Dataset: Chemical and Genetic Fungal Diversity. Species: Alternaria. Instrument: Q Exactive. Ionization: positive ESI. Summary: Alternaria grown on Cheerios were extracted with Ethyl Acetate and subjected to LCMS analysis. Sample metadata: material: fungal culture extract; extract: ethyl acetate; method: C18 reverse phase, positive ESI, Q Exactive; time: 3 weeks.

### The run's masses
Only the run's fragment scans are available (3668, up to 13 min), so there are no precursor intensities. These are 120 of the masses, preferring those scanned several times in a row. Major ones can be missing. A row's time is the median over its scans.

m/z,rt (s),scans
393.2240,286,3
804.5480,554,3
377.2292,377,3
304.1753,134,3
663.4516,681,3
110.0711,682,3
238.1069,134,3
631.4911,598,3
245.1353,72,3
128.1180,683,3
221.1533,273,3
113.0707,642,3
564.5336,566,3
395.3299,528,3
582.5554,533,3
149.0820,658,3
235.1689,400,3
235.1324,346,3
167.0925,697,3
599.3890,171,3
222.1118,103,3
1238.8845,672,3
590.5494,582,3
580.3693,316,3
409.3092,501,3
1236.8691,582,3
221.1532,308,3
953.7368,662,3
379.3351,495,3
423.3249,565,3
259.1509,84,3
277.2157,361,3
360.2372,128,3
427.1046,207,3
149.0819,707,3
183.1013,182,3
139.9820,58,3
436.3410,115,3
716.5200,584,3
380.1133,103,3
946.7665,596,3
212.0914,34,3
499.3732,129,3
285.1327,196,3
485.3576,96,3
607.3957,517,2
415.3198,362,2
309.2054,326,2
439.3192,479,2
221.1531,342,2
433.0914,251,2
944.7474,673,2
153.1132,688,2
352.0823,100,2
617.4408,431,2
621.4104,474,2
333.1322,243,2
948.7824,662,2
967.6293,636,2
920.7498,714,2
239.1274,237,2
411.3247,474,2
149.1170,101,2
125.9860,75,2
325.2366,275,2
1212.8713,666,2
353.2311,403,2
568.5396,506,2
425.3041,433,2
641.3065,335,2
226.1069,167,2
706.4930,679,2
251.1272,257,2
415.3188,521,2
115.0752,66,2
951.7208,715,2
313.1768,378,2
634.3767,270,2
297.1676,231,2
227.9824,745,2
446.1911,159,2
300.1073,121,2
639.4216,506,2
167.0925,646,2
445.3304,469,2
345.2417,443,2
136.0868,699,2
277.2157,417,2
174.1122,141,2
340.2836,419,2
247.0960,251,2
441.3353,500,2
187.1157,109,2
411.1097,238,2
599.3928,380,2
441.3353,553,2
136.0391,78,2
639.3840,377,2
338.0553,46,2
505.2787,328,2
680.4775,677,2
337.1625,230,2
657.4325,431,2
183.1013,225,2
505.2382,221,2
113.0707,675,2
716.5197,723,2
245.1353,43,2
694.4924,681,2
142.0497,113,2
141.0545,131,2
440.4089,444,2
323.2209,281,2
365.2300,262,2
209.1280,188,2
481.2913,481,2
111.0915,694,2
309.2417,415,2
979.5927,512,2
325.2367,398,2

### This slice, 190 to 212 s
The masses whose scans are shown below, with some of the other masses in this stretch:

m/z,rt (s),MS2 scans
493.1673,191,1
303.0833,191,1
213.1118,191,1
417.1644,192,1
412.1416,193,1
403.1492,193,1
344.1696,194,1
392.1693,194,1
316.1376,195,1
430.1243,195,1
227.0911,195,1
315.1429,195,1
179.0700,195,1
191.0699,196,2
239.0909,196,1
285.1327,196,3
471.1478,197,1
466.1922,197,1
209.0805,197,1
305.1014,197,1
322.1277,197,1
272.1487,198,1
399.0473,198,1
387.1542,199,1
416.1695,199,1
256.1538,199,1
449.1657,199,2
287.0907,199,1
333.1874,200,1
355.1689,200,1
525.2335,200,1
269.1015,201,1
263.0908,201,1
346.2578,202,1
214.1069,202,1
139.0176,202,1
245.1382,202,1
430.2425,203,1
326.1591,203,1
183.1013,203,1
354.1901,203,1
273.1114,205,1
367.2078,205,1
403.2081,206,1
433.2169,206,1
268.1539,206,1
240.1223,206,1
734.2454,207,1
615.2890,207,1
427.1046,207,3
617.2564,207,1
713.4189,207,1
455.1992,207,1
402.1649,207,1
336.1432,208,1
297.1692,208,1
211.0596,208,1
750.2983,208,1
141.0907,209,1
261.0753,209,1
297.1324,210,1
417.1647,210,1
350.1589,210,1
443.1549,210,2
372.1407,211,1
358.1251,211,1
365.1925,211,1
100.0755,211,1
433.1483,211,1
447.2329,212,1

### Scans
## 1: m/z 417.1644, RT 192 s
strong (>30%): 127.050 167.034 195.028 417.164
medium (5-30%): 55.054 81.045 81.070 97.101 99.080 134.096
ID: Fragment formulas: 195.028 C9H7O5+, 127.050 C5H7N2O2+. C21H25N2O7+; most likely C21H24N2O7 as [M+H]+. No structure assigned. (p = 0.97)

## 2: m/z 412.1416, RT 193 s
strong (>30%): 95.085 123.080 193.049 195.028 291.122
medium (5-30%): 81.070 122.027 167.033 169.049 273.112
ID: Assigned ions: 291.122 C16H19O5+, 193.049 C10H9O4+, 123.080 C8H11O+, 95.085 C7H11+. C19H26NO7S+; most likely C19H25NO7S as [M+H]+. No structure assigned. (p = 0.99).
Possible structures for C19H25NO7S [M+H]+ (probability):
0.22 CC1CCCC(SCC(N)C(=O)O)CC(=O)c2c(O)cc(O)cc2CC(=O)O1 (in silico)
0.78 something else

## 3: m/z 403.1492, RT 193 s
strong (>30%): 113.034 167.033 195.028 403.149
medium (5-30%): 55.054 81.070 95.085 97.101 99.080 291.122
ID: Fragments: 195.028 C9H7O5+, 167.033 C8H7O4+, 113.034 C4H5N2O2+, 81.070 C6H9+. C20H23N2O7+; most likely C20H22N2O7 as [M+H]+. No structure assigned. (p = 0.93)

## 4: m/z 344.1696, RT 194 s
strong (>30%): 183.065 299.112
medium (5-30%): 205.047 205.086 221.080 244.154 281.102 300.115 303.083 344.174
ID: Ion formula probably C16H26NO7+. Another ion of the same compound would help confirm this. (p = 0.82)

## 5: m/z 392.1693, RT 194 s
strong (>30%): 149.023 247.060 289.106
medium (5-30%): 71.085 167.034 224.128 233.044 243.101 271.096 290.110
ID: Fragment formulas: 289.106 C16H17O5+, 247.060 C13H11O5+, 233.044 C12H9O5+, 149.023 C8H5O3+. Ion formula probably C20H26NO7+. (p = 0.89)

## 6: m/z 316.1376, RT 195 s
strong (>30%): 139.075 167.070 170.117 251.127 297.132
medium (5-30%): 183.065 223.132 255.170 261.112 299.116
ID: Ion formula probably C14H22NO7+. This scan alone may not settle the call. (p = 0.74)

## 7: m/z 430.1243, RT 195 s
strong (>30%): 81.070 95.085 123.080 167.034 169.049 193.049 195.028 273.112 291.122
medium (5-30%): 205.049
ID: Ion formula probably C19H25O9S+. The selected precursor is its M+1 isotope peak. (p = 0.57)

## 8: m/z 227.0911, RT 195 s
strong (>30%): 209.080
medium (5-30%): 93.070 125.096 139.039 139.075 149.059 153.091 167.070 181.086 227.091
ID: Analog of 3-(4-methoxy-6-oxopyran-2-yl)butanoic acid (COc1cc(C(C)CC(=O)O)oc(=O)c1); mass difference +14.0157, +CH2. 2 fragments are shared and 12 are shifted. So [M+H]+ of C11H14O5. Reads as one more CH2 (methylated form or homolog). The scaffold is a hypothesis.

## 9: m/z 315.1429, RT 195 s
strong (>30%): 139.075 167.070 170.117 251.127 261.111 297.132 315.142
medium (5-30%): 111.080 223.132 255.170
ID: Fragments: 297.132 C15H21O6+, 251.127 C14H19O4+, 167.070 C9H11O3+. Ion formula probably C15H23O7+. (p = 0.80)

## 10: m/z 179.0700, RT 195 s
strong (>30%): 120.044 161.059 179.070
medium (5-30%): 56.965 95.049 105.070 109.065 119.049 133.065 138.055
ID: Assigned product ions: 161.059 C10H9O2+, 133.065 C9H9O+, 105.070 C8H9+, 95.049 C6H7O+. C10H11O3+; most likely C10H10O3 as [M+H]+. No structure assigned. (p = 0.88)

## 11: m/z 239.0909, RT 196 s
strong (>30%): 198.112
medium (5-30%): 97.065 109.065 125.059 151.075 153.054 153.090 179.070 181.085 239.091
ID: Ion formula C12H15O5+; adduct and structure open. This scan alone may not settle the call. Much of the strong signal is not assigned to this ion.

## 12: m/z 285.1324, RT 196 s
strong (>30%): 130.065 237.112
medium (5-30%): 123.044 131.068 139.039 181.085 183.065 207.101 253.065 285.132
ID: Probably not a sample metabolite as such: calcium adduct ion, CaC8H25N2O6+. (p = 0.52)

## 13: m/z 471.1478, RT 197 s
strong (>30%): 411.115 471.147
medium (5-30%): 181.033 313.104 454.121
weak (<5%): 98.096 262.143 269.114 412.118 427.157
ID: Assigned ions: 411.115 C19H20N2NaO7+, 313.104 C16H18NaO5+. Ion formula probably C20H24N4NaO8+. (p = 0.81)

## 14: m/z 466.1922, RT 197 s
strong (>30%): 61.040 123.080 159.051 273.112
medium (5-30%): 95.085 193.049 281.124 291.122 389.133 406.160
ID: Fragment formulas: 273.112 C16H17O4+, 123.080 C8H11O+. C20H28N5O8+; most likely C20H24N4O8 as [M+NH4]+. No structure assigned. (p = 0.70)

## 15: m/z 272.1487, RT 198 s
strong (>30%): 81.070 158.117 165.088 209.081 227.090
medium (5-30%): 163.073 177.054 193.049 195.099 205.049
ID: Ion formula C13H22NO5+; adduct and structure open. Another ion of the same compound would help confirm this. (p = 0.96)

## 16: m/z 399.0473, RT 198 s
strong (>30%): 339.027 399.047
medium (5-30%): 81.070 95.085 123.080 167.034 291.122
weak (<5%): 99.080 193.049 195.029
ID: Neutral losses: C2H4O2 to 339.027. Fragments with one fitting formula: 123.080 C8H11O+, 99.080 C6H11O+, 95.085 C7H11+, 81.070 C6H9+.

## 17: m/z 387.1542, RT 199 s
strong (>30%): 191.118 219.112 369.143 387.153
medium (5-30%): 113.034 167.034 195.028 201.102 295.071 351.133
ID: Fragment formulas: 369.143 C20H21N2O5+, 351.133 C20H19N2O4+, 219.112 C12H15N2O2+, 195.028 C9H7O5+, 191.118 C11H15N2O+, 113.034 C4H5N2O2+. C20H23N2O6+; most likely C20H22N2O6 as [M+H]+. No structure assigned. (p = 0.95)

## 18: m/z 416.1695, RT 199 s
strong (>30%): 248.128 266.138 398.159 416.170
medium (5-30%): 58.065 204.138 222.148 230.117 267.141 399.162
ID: Assigned ions: 398.159 C22H24NO6+, 266.138 C14H20NO4+, 248.128 C14H18NO3+. C22H26NO7+; most likely C22H25NO7 as [M+H]+. No structure assigned. (p = 0.92)

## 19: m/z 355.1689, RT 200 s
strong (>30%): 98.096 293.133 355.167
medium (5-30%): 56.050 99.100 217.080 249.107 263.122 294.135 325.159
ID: Peaks explained: 293.133 C10H18N6NaO3+, 98.096 C6H12N+. Ion formula probably C12H24N6NaO5+. (p = 0.67).
Possible structures for C12H24N6O5 [M+Na]+ (probability):
0.20 COCN(COC)c1nc(NCO)nc(N(COC)COC)n1
0.15 COCNc1nc(N(CO)COC)nc(N(COC)COC)n1
0.65 something else

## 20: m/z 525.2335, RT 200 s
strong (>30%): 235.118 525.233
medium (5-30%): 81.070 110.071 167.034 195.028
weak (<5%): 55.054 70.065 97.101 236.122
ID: Formula candidates: C27H33N4O7+ 0.18. Fragments with one fitting formula: 110.071 C5H8N3+, 81.070 C6H9+, 55.054 C4H7+.

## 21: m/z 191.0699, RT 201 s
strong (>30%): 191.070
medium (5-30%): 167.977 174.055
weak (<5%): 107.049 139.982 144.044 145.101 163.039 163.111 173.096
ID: Ion formula probably C11H11O3+. This scan alone may not settle the call.

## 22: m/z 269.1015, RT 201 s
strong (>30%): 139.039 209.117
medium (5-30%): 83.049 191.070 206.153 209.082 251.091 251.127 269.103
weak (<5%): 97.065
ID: Peaks explained: 251.091 C13H15O5+, 191.070 C11H11O3+, 139.039 C7H7O3+, 83.049 C5H7O+. C13H17O6+; most likely C13H16O6 as [M+H]+. No structure assigned. (p = 0.79)

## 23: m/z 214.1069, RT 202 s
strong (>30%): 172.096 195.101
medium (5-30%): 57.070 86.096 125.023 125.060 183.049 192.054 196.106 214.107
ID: Fragment formulas: 172.096 C8H14NO3+, 125.023 C6H5O3+. Ion formula probably C10H16NO4+. (p = 0.78)

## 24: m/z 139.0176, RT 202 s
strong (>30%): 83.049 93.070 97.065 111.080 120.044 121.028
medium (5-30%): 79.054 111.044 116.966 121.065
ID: Unknown.

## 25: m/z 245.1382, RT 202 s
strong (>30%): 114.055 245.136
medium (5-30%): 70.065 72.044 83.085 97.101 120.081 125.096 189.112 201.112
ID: Neutral losses: C6H10O5 to 83.085. Fragments with one fitting formula: 125.096 C8H13O+, 120.081 C8H10N+, 97.101 C7H13+, 72.044 C3H6NO+, 70.065 C4H8N+. Commonly read as 120.081 (phenylalanine immonium), 70.065 (proline immonium), though other structures fit.

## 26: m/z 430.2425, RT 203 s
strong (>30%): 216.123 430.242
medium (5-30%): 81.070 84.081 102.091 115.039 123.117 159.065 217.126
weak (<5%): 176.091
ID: Peaks explained: 216.123 C10H18NO4+, 159.065 C7H11O4+, 123.117 C9H15+. [M+H]+ of C21H35NO8, probably COC(=O)CCC(=O)OCCN1C(C)(C)CC(OC(=O)CCC(=O)OC)CC1(C)C. (p = 0.78).
Possible structures for C21H35NO8 [M+H]+ (probability):
0.78 COC(=O)CCC(=O)OCCN1C(C)(C)CC(OC(=O)CCC(=O)OC)CC1(C)C
0.22 something else

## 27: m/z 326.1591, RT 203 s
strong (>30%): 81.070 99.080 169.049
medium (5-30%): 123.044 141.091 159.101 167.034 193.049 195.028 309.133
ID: Fragment formulas: 169.049 C8H9O4+, 99.080 C6H11O+, 81.070 C6H9+. Tentatively 11-Hydroxycurvularin, CC1CCCC(O)CC(=O)c2c(O)cc(O)cc2CC(=O)O1 (C16H20O6, [M+NH4]+). (p = 0.51).
Possible structures for C16H20O6 [M+NH4]+ (probability):
0.51 11-Hydroxycurvularin, CC1CCCC(O)CC(=O)c2c(O)cc(O)cc2CC(=O)O1
0.04 Sumalactone A, CC(O)CC1CCCC(=O)c2c(O)cc(O)cc2CC(=O)O1
0.03 Curvulone C, CC1CCCC(CC(=O)c2c(O)cc(O)cc2CC(=O)O)O1
0.42 something else

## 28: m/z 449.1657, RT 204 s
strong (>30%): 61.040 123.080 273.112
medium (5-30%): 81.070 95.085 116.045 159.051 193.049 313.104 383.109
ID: Comes out with scan 14, and together they fit one molecule, C20H24N4O8, as [M+NH4]+ there and [M+H]+ here. So this ion is probably C20H25N4O8+.

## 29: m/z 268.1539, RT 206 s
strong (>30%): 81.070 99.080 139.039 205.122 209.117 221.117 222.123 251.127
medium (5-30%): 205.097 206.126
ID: Fragments: 209.117 C12H17O3+, 205.122 C13H17O2+, 139.039 C7H7O3+, 81.070 C6H9+. C14H22NO4+; most likely C14H18O4 as [M+NH4]+. No structure assigned. (p = 0.99)

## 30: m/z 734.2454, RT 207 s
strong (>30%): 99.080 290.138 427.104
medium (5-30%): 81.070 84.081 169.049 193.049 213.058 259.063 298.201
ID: Fragments with one fitting formula: 169.049 C8H9O4+, 99.080 C6H11O+, 84.081 C5H10N+, 81.070 C6H9+. Commonly read as 84.081 (lysine or pipecolate immonium), though other structures fit.

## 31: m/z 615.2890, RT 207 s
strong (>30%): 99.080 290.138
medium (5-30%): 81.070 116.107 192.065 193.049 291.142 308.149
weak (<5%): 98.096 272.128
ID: Fragments with one fitting formula: 116.107 C6H14NO+, 99.080 C6H11O+, 81.070 C6H9+.

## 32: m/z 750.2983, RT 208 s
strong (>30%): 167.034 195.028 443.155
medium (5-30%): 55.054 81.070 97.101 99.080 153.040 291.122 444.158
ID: Fragments with one fitting formula: 99.080 C6H11O+, 97.101 C7H13+, 81.070 C6H9+, 55.054 C4H7+.

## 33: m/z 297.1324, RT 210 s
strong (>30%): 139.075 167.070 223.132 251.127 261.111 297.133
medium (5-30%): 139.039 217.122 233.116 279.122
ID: Assigned product ions: 261.111 C15H17O4+, 251.127 C14H19O4+, 167.070 C9H11O3+. C15H21O6+; most likely C15H20O6 as [M+H]+. No structure assigned. (p = 0.96)

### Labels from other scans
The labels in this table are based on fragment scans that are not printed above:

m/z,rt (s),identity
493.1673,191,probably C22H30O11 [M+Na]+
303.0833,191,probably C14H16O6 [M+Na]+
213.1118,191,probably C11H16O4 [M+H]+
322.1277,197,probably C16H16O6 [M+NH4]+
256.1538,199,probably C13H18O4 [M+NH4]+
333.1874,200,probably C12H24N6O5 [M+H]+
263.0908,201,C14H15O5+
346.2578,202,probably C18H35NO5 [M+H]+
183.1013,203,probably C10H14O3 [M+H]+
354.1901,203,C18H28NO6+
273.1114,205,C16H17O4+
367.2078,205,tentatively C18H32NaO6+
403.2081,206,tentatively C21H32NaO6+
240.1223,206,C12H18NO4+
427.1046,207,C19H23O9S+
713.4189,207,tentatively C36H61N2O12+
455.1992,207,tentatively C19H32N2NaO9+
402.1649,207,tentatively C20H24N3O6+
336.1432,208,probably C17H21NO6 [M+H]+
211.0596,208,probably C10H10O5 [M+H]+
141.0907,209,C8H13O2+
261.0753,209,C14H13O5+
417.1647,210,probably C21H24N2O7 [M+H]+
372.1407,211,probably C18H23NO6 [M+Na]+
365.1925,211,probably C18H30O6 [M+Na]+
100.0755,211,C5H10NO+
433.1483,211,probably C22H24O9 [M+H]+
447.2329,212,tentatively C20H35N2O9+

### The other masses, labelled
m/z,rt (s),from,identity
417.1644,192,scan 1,probably C21H24N2O7 [M+H]+
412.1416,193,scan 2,probably C19H25NO7S [M+H]+
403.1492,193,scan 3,probably C20H22N2O7 [M+H]+
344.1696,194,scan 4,tentatively C16H26NO7+
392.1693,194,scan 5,tentatively C20H26NO7+
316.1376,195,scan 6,tentatively C14H22NO7+
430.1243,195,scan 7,perhaps an isotope peak of C19H25O9S+
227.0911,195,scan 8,probably C11H14O5 [M+H]+
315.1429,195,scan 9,tentatively C15H23O7+
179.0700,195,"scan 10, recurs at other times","probably C10H10O3 [M+H]+ (perhaps background, or a peak's tail)"
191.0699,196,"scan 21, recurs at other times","tentatively C11H11O3+ (perhaps background, or a peak's tail)"
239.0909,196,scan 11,probably C12H15O5+ (the spectrum may be mixed)
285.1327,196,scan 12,probably a calcium adduct ion
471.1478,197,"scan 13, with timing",probably [M+Na]+ of the molecule that gives 449.1657 (C20H24N4O8)
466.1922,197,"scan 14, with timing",probably [M+NH4]+ of the molecule that gives 449.1657 (C20H24N4O8)
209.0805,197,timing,probably [M+H-H2O]+ of the molecule that gives 227.0911 (C11H14O5)
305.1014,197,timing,probably [M+H]+ of the molecule that gives 322.1277 (C16H16O6)
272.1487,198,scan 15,probably C13H22NO5+
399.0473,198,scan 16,not assigned
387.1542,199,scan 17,probably C20H22N2O6 [M+H]+
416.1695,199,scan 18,probably C22H25NO7 [M+H]+
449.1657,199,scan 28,probably C20H24N4O8 [M+H]+
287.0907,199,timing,probably [M+H-H2O]+ of the molecule that gives 322.1277 (C16H16O6)
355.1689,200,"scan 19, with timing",probably [M+Na]+ of the molecule that gives 333.1874 (C12H24N6O5)
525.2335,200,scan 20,not assigned
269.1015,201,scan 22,probably C13H16O6 [M+H]+
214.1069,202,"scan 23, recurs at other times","tentatively C10H16NO4+ (perhaps background, or a peak's tail)"
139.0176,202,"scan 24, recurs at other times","not assigned (perhaps background, or a peak's tail)"
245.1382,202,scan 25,not assigned
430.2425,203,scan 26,"likely COC(=O)CCC(=O)OCCN1C(C)(C)CC(OC(=O)CCC(=O)OC)CC1(C)C, C21H35NO8 [M+H]+, usually a lab contaminant"
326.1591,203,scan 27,"tentatively 11-Hydroxycurvularin, C16H20O6 [M+NH4]+"
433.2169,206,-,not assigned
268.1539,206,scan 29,probably C14H18O4 [M+NH4]+
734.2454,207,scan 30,not assigned
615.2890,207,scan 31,not assigned
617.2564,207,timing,probably [2M+H]+ of the molecule that gives 326.1591 (tentatively 11-Hydroxycurvularin)
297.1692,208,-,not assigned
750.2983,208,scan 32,not assigned
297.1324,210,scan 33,probably C15H20O6 [M+H]+
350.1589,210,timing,probably [M+H]+ of the molecule that gives 372.1407 (C18H23NO6)
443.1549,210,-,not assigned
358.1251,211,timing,probably [M+Na]+ of the molecule that gives 336.1432 (C17H21NO6)

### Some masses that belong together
- At 195 s, 2 masses probably come from one molecule, C11H14O5: 227.0911 [M+H]+ and 209.0805 [M+H-H2O]+.
- At 197 s, 3 masses probably come from one molecule, C16H16O6: 322.1277 [M+NH4]+, 305.1014 [M+H]+ and 287.0907 [M+H-H2O]+.
- At 199 s, 3 masses probably come from one molecule, C20H24N4O8: 449.1657 [M+H]+, 471.1478 [M+Na]+ and 466.1922 [M+NH4]+.
- At 200 s, 2 masses probably come from one molecule, C12H24N6O5: 333.1874 [M+H]+ and 355.1689 [M+Na]+.
- At 203 s, 2 masses probably come from one molecule, tentatively 11-Hydroxycurvularin (C16H20O6): 326.1591 [M+NH4]+ and 617.2564 [2M+H]+.
- At 208 s, 2 masses probably come from one molecule, C17H21NO6: 336.1432 [M+H]+ and 358.1251 [M+Na]+.
- At 211 s, 2 masses probably come from one molecule, C18H23NO6: 372.1407 [M+Na]+ and 350.1589 [M+H]+.